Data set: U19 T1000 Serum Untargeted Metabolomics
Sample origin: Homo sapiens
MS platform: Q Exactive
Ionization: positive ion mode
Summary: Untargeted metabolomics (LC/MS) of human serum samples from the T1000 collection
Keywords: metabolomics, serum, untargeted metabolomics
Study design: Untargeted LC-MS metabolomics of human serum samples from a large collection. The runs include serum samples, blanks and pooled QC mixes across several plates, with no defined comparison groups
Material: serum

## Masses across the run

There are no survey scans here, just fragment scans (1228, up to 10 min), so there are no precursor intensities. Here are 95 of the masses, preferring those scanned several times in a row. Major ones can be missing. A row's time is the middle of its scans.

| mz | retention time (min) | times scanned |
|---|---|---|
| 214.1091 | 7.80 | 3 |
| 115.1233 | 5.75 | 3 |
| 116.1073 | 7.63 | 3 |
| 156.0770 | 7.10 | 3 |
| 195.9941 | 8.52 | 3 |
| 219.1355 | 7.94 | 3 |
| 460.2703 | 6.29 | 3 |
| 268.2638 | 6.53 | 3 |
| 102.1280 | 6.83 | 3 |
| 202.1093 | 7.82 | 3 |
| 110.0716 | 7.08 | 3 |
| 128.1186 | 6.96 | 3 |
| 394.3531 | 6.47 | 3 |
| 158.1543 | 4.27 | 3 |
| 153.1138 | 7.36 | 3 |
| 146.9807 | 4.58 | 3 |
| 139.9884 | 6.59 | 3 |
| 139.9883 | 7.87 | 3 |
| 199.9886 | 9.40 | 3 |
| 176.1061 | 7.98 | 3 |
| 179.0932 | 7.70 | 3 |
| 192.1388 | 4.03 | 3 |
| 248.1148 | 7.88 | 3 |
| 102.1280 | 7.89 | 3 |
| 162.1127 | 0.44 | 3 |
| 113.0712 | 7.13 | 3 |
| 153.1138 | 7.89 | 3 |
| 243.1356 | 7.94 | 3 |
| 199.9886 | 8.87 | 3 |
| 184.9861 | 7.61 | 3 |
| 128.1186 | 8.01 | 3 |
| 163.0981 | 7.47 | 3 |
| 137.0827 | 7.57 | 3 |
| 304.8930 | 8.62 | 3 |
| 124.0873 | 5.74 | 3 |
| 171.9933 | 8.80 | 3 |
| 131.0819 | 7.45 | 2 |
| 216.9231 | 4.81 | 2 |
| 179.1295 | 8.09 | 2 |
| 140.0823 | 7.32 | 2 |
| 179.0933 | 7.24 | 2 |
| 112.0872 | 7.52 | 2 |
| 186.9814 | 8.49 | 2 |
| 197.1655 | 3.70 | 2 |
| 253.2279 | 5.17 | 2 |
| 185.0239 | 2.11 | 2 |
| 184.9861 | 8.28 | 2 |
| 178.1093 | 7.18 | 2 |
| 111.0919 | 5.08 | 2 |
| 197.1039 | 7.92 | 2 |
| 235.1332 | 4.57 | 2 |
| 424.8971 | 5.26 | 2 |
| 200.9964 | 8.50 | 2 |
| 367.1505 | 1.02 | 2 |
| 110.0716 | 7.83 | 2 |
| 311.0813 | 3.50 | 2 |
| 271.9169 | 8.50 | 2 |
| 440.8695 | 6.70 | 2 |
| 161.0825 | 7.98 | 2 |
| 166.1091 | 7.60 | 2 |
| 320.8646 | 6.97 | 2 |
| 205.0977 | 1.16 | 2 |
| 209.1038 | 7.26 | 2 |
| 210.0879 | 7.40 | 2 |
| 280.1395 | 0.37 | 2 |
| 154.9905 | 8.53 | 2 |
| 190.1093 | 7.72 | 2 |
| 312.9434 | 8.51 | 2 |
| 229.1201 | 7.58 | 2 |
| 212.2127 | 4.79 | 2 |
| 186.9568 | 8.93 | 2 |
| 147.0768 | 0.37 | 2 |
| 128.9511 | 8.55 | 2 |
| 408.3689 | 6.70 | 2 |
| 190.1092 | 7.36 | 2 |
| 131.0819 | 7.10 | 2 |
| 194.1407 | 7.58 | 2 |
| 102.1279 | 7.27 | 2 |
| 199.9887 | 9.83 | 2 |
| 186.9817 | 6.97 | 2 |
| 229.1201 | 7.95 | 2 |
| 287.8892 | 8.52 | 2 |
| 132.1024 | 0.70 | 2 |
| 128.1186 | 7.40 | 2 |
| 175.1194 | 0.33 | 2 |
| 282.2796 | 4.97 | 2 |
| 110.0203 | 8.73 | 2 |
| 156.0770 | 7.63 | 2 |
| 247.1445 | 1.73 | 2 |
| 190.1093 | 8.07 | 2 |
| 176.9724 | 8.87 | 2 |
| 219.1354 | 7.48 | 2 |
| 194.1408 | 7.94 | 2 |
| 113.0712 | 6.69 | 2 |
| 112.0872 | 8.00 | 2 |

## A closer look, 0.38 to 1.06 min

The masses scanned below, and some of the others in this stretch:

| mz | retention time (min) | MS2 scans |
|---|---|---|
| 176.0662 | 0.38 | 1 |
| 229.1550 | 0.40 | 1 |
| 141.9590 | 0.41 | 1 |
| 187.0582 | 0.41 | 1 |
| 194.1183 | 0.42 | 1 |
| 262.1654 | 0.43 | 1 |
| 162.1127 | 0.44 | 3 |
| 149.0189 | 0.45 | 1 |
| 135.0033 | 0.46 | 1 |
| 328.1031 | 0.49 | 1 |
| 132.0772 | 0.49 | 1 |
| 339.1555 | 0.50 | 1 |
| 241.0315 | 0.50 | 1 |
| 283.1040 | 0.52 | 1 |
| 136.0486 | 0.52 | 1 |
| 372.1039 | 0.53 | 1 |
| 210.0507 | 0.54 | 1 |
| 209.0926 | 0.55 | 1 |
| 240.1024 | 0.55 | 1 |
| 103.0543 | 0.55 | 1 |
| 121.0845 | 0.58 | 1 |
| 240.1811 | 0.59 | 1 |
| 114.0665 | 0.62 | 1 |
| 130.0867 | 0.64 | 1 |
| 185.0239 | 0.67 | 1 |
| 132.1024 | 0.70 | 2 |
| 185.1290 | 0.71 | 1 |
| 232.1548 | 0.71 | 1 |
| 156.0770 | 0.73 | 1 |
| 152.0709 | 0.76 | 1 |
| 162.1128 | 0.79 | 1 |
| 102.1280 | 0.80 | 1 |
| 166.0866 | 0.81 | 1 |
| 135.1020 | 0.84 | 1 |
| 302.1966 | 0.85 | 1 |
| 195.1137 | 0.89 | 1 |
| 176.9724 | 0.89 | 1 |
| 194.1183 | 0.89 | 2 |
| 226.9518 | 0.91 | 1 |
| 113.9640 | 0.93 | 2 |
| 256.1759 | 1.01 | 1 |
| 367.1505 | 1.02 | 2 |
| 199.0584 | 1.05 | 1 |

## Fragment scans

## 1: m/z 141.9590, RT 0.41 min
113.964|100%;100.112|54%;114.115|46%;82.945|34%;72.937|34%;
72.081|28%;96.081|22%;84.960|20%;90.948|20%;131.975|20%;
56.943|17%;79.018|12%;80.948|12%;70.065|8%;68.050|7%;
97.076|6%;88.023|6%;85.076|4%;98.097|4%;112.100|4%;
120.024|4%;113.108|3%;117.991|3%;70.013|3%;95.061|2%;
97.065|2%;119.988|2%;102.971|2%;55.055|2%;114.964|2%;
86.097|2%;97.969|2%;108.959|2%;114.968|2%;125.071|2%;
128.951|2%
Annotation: Reads as inorganic or metal-containing ion.

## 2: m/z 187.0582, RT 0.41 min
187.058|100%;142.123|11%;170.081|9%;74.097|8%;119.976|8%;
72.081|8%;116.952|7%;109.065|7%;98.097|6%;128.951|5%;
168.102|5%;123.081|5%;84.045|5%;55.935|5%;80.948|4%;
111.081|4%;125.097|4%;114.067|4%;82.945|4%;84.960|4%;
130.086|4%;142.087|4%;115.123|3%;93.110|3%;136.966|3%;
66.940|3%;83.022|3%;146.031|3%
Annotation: Tentative composition C6H12NaO5+. Another ion of the same compound would help confirm this.

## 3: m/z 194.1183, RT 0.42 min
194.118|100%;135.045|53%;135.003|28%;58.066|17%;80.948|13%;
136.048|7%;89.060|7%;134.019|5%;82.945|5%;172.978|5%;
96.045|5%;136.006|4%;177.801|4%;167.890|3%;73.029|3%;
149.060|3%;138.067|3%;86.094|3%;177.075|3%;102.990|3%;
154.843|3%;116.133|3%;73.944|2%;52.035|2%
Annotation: Likely formula C11H15NO2 ([M+H]+, ion C11H16NO2+). A better scan would help confirm this.
Possible structures for C11H15NO2 [M+H]+ (probability):
- 1,3-Benzodioxolylbutanamine, CCC(N)Cc1ccc2c(c1)OCO2 (0.07)
- CNC(C)Cc1cccc(C(=O)O)c1 (in silico) (0.03)
- something else (0.90)
Peak formulas, by exact mass:
- 194.118 C11H16NO2+ precursor
- 149.060 C9H9O2+ loss of C2H7N
- 135.045 C8H7O2+ loss of C3H9N
- 96.045 C5H6NO+ loss of C6H10O
- 73.029 C3H5O2+
- 58.066 C3H8N+

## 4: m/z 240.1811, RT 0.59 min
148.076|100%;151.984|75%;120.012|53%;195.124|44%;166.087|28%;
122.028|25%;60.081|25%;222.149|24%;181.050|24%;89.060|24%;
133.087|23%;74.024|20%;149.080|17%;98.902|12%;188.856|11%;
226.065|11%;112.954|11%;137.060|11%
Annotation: Tentative composition C10H26NO5+. A better scan would help confirm this.

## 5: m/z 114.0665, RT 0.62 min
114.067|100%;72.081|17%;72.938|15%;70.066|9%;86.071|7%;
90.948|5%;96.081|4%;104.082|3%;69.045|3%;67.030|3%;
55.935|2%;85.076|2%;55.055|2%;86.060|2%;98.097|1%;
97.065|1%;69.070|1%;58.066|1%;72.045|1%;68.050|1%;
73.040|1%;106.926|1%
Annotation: Tentative composition C4H8N3O+.

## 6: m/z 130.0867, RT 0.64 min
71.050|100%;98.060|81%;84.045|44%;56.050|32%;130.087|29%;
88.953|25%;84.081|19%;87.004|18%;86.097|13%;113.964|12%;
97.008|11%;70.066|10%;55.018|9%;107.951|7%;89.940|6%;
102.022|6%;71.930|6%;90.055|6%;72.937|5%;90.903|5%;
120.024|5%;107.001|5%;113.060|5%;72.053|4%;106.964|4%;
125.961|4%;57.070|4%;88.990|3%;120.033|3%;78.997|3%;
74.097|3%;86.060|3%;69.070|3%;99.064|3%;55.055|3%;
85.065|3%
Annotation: Likely formula C6H11NO2 ([M+H]+, ion C6H12NO2+).
Peak formulas, by exact mass:
- 130.087 C6H12NO2+ precursor
- 113.060 C6H9O2+ loss of NH3
- 98.060 C5H8NO+ loss of CH4O
- 90.055 C3H8NO2+ loss of C3H4
- 86.097 C5H12N+ loss of CO2
- 84.081 C5H10N+ loss of CH2O2
- 84.045 C4H6NO+ loss of C2H6O
- 71.050 C4H7O+ loss of C2H5NO
- 70.066 C4H8N+ loss of C2H4O2
- 56.050 C3H6N+ loss of C3H6O2
- 55.018 C3H3O+ loss of C3H9NO

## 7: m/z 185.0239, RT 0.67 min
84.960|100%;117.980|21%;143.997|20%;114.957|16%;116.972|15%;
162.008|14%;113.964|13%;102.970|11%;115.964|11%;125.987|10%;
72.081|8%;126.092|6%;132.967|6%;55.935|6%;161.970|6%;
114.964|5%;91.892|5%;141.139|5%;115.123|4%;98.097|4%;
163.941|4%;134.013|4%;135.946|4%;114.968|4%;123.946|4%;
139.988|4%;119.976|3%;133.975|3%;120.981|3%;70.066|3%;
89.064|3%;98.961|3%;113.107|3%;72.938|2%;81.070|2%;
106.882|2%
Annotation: Reads as inorganic or metal-containing ion.

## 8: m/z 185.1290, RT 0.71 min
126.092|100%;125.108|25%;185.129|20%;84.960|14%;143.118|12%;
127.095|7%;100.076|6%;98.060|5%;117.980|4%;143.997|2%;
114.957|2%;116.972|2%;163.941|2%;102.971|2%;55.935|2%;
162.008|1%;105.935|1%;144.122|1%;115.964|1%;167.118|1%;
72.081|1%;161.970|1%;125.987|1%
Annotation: Tentatively N-[3-(2-oxopyrrolidin-1-yl)propyl]acetamide, CC(=O)NCCCN1CCCC1=O (C9H16N2O2, [M+H]+).
Possible structures for C9H16N2O2 [M+H]+ (probability):
- N-[3-(2-oxopyrrolidin-1-yl)propyl]acetamide, CC(=O)NCCCN1CCCC1=O (0.51)
- something else (0.49)
Peak formulas, by exact mass:
- 185.129 C9H17N2O2+ precursor
- 143.118 C7H15N2O+ loss of C2H2O
- 126.092 C7H12NO+ loss of C2H5NO
- 125.108 C7H13N2+ loss of C2H4O2
- 100.076 C5H10NO+ loss of C4H7NO
- 98.060 C5H8NO+ loss of C4H9NO

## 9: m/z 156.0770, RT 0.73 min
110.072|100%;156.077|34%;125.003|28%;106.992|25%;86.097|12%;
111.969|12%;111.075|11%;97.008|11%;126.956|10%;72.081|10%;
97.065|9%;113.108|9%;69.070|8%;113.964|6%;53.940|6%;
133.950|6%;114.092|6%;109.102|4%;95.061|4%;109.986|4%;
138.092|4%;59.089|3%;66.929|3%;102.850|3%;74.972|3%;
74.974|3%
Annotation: Likely histidine, NC(Cc1c[nH]cn1)C(=O)O (C6H9N3O2, [M+H]+). Likely class: Carboxylic acids and derivatives.
Possible structures for C6H9N3O2 [M+H]+ (probability):
- histidine, NC(Cc1c[nH]cn1)C(=O)O (0.90)
- something else (0.10)
Peak formulas, by exact mass:
- 156.077 C6H10N3O2+ precursor
- 110.072 C5H8N3+ histidine immonium
- 95.061 C5H7N2+ loss of CH3NO2
- 72.081 C4H10N+ loss of C2N2O2
- 69.070 C5H9+ loss of CHN3O2

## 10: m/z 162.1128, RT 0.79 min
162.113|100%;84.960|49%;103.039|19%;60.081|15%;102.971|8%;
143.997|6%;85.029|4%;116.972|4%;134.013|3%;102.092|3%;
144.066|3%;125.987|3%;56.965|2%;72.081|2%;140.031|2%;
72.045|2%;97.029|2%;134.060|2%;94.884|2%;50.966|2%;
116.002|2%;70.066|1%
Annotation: Composition C7H16NO3+; not identified further.

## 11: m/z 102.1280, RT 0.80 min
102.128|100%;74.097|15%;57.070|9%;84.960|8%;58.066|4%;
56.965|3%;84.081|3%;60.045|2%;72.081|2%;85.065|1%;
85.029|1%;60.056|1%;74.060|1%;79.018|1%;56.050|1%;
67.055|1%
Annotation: Likely formula C6H15N ([M+H]+, ion C6H16N+). Likely class: Organonitrogen compounds.
Possible structures for C6H15N [M+H]+ (probability):
- Triethylamine, CCN(CC)CC (0.60)
- something else (0.40)
Peak formulas, by exact mass:
- 102.128 C6H16N+ precursor
- 74.097 C4H12N+ loss of C2H4
- 72.081 C4H10N+ loss of C2H6
- 58.066 C3H8N+ loss of C3H8
- 57.070 C4H9+ loss of C2H7N

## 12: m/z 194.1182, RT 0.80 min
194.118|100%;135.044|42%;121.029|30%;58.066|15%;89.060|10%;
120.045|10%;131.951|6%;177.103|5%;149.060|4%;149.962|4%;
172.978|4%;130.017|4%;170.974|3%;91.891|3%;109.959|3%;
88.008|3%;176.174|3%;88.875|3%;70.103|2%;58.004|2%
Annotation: Tentative composition C11H16NO2+.
Possible structures for C11H15NO2 [M+H]+ (probability):
- 3-(dimethylamino)-1-(4-hydroxyphenyl)propan-1-one, CN(C)CCC(=O)c1ccc(O)cc1 (0.07)
- 3,4-Methylenedioxy-N-methylamphetamine (MDMA), CNC(C)Cc1ccc2c(c1)OCO2 (0.05)
- something else (0.88)
Peak formulas, by exact mass:
- 194.118 C11H16NO2+ precursor
- 149.060 C9H9O2+ loss of C2H7N
- 135.044 C8H7O2+ loss of C3H9N
- 121.029 C7H5O2+ loss of C4H11N
- 120.045 C7H6NO+ loss of C4H10O
- 58.066 C3H8N+

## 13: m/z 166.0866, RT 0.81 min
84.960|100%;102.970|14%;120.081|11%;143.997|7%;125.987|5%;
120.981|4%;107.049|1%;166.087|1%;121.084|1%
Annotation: Composition C9H12NO2+; not identified further. Much of the strong signal is not assigned to this ion.

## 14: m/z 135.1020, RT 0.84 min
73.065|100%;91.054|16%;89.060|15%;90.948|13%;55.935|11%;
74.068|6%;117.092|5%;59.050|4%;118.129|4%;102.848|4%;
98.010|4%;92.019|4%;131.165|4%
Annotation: Likely 2-(2-Ethoxyethoxy)ethanol, CCOCCOCCO (C6H14O3, [M+H]+). Likely class: Organooxygen compounds.
Possible structures for C6H14O3 [M+H]+ (probability):
- 2-(2-Ethoxyethoxy)ethanol, CCOCCOCCO (0.81)
- something else (0.19)
Peak formulas, by exact mass:
- 117.092 C6H13O2+ loss of H2O
- 89.060 C4H9O2+ loss of C2H6O
- 73.065 C4H9O+ (piece *CCOCC)
- 59.050 C3H7O+ loss of C3H8O2

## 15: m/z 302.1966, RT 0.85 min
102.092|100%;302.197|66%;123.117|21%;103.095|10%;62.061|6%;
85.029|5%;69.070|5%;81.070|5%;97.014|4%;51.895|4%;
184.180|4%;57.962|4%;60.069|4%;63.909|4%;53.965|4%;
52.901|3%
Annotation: Tentatively CC1(C)CC(OC(=O)CCC(=O)O)CC(C)(C)N1CCO (C15H27NO5, [M+H]+).
Possible structures for C15H27NO5 [M+H]+ (probability):
- CC1(C)CC(OC(=O)CCC(=O)O)CC(C)(C)N1CCO (0.62)
- CC1(C)CC(O)CC(C)(C)N1CCOC(=O)CCC(=O)O (0.05)
- CCON1C(C)(C)CC(OC(=O)CCC(=O)O)CC1(C)C (0.04)
- CC(O)N1C(C)(C)CC(OC(=O)CCC(=O)O)CC1(C)C (0.03)
- something else (0.26)
Peak formulas, by exact mass:
- 302.197 C15H28NO5+ precursor
- 123.117 C9H15+
- 102.092 C5H12NO+
- 85.029 C4H5O2+
- 81.070 C6H9+
- 69.070 C5H9+
- 62.061 C2H8NO+

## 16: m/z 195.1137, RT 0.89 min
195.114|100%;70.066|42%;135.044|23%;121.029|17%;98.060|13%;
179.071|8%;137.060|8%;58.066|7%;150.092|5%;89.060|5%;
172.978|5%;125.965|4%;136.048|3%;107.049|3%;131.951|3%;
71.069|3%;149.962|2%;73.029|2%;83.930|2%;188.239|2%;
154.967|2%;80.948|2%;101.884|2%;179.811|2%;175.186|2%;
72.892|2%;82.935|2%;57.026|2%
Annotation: [M+H]+ of C10H14N2O2; a weak lead is O=C1C2CCCN2C(=O)C2CCCN12 or something close to it.
Peak formulas, by exact mass:
- 195.114 C10H15N2O2+ precursor
- 150.092 C9H12NO+ loss of CH3NO
- 137.060 C8H9O2+ loss of C2H6N2
- 135.044 C8H7O2+ loss of C2H8N2
- 121.029 C7H5O2+ loss of C3H10N2
- 107.049 C7H7O+ loss of C3H8N2O
- 98.060 C5H8NO+ loss of C5H7NO
- 73.029 C3H5O2+
- 70.066 C4H8N+
- 58.066 C3H8N+

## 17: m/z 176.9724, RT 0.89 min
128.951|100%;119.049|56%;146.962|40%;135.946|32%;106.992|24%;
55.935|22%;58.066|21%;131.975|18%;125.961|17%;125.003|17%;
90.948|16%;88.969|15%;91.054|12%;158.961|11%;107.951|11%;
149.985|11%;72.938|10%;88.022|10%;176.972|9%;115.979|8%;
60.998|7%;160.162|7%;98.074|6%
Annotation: Reads as inorganic or metal-containing ion.

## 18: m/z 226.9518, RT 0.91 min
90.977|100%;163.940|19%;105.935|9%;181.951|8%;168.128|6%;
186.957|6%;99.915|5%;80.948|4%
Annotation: Reads as salt cluster ion.

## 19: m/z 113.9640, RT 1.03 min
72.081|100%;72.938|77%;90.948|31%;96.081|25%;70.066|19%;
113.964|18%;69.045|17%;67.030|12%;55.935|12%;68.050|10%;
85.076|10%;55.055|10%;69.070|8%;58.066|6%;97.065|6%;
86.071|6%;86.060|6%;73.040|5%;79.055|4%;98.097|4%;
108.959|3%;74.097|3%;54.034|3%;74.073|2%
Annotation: Probably not a sample metabolite as such: iron adduct ion, FeC2H4NO+. A better scan would help confirm this.

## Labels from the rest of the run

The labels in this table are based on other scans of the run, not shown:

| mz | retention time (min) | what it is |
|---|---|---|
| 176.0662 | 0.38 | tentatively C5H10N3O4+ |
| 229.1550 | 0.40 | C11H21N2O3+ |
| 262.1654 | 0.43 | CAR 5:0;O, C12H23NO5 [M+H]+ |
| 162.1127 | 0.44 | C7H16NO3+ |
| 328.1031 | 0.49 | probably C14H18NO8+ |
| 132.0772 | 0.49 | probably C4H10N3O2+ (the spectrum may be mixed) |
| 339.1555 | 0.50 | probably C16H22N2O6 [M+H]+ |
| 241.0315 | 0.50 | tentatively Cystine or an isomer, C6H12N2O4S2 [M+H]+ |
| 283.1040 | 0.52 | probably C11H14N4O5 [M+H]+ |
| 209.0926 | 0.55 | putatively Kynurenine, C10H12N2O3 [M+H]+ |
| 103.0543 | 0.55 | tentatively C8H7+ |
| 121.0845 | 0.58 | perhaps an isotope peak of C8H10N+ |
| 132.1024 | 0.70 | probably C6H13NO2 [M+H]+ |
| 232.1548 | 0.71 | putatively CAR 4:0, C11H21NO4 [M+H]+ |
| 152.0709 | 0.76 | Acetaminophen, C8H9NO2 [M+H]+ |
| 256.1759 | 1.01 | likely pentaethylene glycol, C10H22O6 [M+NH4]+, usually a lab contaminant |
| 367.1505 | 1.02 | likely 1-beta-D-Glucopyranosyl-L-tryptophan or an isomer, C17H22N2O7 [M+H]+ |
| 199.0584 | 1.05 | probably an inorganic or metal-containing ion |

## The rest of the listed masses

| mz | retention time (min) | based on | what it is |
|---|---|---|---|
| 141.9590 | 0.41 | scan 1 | probably an inorganic or metal-containing ion |
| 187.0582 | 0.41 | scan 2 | tentatively C6H12NaO5+ |
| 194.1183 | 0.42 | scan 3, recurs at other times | probably C11H15NO2 [M+H]+ (perhaps background, or a peak's tail) |
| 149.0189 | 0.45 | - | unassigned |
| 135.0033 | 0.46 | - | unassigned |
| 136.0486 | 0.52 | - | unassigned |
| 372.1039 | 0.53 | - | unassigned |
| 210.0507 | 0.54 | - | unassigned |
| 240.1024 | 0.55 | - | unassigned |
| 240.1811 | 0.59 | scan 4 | tentatively C10H26NO5+ |
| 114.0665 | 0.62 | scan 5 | tentatively C4H8N3O+ |
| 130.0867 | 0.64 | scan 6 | probably C6H11NO2 [M+H]+ |
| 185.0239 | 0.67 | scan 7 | probably an inorganic or metal-containing ion |
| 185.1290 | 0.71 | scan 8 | tentatively N-[3-(2-oxopyrrolidin-1-yl)propyl]acetamide, C9H16N2O2 [M+H]+ |
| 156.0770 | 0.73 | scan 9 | likely histidine, C6H9N3O2 [M+H]+ |
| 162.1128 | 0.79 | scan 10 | probably C7H16NO3+ |
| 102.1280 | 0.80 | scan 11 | probably C6H15N [M+H]+ |
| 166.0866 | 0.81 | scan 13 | probably C9H12NO2+ (the spectrum may be mixed) |
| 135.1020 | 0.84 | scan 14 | likely 2-(2-Ethoxyethoxy)ethanol, C6H14O3 [M+H]+, usually a lab contaminant |
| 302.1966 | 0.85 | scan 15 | tentatively CC1(C)CC(OC(=O)CCC(=O)O)CC(C)(C)N1CCO, C15H27NO5 [M+H]+, usually a lab contaminant |
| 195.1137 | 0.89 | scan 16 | tentatively O=C1C2CCCN2C(=O)C2CCCN12 or an isomer, C10H14N2O2 [M+H]+ |
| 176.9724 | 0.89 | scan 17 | probably an inorganic or metal-containing ion |
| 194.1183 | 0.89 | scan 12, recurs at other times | tentatively C11H16NO2+ (perhaps background, or a peak's tail) |
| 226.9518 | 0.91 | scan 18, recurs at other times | probably a salt cluster ion (perhaps background, or a peak's tail) |
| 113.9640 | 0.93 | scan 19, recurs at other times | probably an iron adduct ion (perhaps background, or a peak's tail) |